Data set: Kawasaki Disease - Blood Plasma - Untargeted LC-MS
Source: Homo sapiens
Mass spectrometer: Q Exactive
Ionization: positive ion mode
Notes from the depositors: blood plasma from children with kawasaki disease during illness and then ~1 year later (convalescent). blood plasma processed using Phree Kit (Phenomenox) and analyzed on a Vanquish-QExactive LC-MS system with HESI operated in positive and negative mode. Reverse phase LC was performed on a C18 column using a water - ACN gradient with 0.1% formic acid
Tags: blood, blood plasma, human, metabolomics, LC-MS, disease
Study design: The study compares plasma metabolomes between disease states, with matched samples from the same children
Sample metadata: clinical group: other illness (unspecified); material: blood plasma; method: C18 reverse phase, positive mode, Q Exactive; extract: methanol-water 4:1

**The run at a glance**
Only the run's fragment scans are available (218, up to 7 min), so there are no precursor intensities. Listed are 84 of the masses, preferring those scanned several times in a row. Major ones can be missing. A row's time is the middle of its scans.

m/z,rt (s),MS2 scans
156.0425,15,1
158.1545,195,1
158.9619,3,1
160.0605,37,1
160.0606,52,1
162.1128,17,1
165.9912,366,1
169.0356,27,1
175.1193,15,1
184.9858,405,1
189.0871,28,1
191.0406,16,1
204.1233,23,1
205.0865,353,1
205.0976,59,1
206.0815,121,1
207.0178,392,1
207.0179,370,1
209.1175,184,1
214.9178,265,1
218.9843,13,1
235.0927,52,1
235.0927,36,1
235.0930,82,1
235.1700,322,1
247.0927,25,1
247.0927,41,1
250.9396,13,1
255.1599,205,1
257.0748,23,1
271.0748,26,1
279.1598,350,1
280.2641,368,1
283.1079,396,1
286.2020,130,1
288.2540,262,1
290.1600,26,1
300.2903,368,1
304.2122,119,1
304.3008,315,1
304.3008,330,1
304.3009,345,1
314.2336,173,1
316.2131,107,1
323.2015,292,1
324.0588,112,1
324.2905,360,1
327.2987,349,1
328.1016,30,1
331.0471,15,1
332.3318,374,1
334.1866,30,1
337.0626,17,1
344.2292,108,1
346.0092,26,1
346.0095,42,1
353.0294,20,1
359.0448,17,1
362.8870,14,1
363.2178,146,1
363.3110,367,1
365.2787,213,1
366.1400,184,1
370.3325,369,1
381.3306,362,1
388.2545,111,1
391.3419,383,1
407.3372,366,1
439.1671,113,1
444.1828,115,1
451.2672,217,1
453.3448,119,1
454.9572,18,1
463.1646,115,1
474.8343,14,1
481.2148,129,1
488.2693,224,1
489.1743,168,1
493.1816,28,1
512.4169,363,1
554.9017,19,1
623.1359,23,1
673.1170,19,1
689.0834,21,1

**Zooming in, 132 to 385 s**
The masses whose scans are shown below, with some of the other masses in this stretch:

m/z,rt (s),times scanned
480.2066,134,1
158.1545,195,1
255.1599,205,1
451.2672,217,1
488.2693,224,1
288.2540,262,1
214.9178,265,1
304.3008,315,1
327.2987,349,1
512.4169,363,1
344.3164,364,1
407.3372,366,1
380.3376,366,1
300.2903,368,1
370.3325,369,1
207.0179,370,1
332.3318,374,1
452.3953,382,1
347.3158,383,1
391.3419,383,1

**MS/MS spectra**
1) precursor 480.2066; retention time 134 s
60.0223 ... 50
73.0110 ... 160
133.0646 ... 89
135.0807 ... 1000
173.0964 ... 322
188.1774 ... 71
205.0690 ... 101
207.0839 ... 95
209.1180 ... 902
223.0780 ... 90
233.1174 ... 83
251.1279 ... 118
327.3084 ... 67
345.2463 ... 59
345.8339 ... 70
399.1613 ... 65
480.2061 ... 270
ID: Formula candidates: C24H34NO7S+ 0.76. Assuming C24H34NO7S+: fragments: 399.1613 C23H27O4S+, 251.1279 C14H19O4+, 233.1174 C14H17O3+, 223.0780 C12H15O2S+, 209.1180 C12H17O3+, 207.0839 C12H15OS+, 205.0690 C12H13OS+, 173.0964 C12H13O+, 135.0807 C9H11O+, 133.0646 C9H9O+, 73.0110 C3H5S+.

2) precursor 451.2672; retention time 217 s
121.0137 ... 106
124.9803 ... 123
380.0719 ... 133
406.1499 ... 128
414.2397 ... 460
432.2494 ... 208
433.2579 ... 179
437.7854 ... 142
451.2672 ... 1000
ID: Formula candidates: C23H40NaO7+ 0.55. If right, neutral C23H40O7, [M+Na]+. Assuming C23H40NaO7+: peaks explained: 433.2579 C23H38NaO6+, 121.0137 C3H5O5+. Precursor loses H2O to 433.2579.

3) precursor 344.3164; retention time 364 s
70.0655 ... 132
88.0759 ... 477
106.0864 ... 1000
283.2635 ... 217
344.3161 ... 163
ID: [M+H]+ of C20H41NO3; probably N,N-bis(2-hydroxyethyl)hexadecanamide, CCCCCCCCCCCCCCCC(=O)N(CCO)CCO or a near isomer. Estimated probability 0.78. Class: Fatty Acyls.
Peaks: m/z 344.3161 C20H42NO3+ (precursor) | m/z 283.2635 C18H35O2+ (C2H7NO lost) | m/z 106.0864 C4H12NO2+ | m/z 88.0759 C4H10NO+ | m/z 70.0655 C4H8N+

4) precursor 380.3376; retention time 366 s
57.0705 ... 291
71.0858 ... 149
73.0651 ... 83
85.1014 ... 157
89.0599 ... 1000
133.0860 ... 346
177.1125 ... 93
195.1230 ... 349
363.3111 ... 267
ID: [M+NH4]+ of C20H42O5; probably 3,6,9,12-Tetraoxatetracosan-1-ol, CCCCCCCCCCCCOCCOCCOCCOCCO or a near isomer. Estimated probability 0.80. Class: Organooxygen compounds.
Peaks: m/z 363.3111 C20H43O5+ (NH3 lost) | m/z 195.1230 C8H19O5+ | m/z 85.1014 C6H13+ | m/z 73.0651 C4H9O+ | m/z 71.0858 C5H11+ | m/z 57.0705 C4H9+

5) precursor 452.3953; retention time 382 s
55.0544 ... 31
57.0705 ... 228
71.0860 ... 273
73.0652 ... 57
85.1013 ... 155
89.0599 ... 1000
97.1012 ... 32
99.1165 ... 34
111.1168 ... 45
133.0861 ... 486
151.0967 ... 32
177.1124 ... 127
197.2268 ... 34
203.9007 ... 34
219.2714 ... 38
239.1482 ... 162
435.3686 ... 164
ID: Tentatively CCCCCCCCCCCCCCOCCOCCOCCOCCOCCO or a related isomer (C24H50O6, [M+NH4]+). Estimated probability 0.55. Class: Organooxygen compounds.
Peaks: m/z 435.3686 C24H51O6+ (NH3 lost) | m/z 239.1482 C10H23O6+ | m/z 111.1168 C8H15+ | m/z 85.1013 C6H13+ | m/z 73.0652 C4H9O+ | m/z 71.0860 C5H11+ | m/z 57.0705 C4H9+

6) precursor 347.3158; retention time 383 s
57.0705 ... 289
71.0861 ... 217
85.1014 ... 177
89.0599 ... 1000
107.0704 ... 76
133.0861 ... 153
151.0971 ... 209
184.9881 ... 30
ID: [M+H]+ of C20H42O4; probably 2-[2-(2-tetradecoxyethoxy)ethoxy]ethanol, CCCCCCCCCCCCCCOCCOCCOCCO or a near isomer. Estimated probability 0.71. Class: Organooxygen compounds.
Peaks: m/z 151.0971 C6H15O4+ | m/z 107.0704 C4H11O3+ | m/z 85.1014 C6H13+ | m/z 71.0861 C5H11+ | m/z 57.0705 C4H9+

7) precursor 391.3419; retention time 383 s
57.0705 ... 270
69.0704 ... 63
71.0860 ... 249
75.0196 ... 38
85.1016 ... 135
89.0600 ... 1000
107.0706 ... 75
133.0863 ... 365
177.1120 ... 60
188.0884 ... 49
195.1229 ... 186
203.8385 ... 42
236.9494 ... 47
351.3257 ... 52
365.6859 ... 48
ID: Tentatively 2-[2-[2-(2-tetradecoxyethoxy)ethoxy]ethoxy]ethanol, CCCCCCCCCCCCCCOCCOCCOCCOCCO or a related isomer (C22H46O5, [M+H]+). Estimated probability 0.65. Class: Organooxygen compounds.
Peaks: m/z 195.1229 C8H19O5+ | m/z 107.0706 C4H11O3+ | m/z 85.1016 C6H13+ | m/z 71.0860 C5H11+ | m/z 69.0704 C5H9+ | m/z 57.0705 C4H9+

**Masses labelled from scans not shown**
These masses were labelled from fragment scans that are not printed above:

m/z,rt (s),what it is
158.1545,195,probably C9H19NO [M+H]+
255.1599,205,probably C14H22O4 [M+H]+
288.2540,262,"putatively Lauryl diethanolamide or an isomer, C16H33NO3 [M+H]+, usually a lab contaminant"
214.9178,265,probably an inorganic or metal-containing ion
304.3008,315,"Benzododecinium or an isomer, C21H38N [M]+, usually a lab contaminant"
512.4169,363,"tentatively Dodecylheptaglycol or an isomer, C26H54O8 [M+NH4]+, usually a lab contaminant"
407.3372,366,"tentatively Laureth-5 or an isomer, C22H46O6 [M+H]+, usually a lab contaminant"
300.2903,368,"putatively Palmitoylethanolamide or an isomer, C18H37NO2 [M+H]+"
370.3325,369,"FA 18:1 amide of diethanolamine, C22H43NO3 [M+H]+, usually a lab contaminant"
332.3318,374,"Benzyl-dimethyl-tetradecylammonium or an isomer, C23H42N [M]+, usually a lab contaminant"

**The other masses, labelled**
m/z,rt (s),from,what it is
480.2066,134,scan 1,unknown
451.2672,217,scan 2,unknown
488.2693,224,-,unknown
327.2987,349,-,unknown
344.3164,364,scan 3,"likely N,N-bis(2-hydroxyethyl)hexadecanamide or an isomer, C20H41NO3 [M+H]+, usually a lab contaminant"
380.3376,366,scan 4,"likely 3,6,9,12-Tetraoxatetracosan-1-ol or an isomer, C20H42O5 [M+NH4]+, usually a lab contaminant"
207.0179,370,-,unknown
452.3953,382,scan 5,"tentatively CCCCCCCCCCCCCCOCCOCCOCCOCCOCCO or an isomer, C24H50O6 [M+NH4]+, usually a lab contaminant"
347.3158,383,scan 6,"likely 2-[2-(2-tetradecoxyethoxy)ethoxy]ethanol or an isomer, C20H42O4 [M+H]+, usually a lab contaminant"
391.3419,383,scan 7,"tentatively 2-[2-[2-(2-tetradecoxyethoxy)ethoxy]ethoxy]ethanol or an isomer, C22H46O5 [M+H]+, usually a lab contaminant"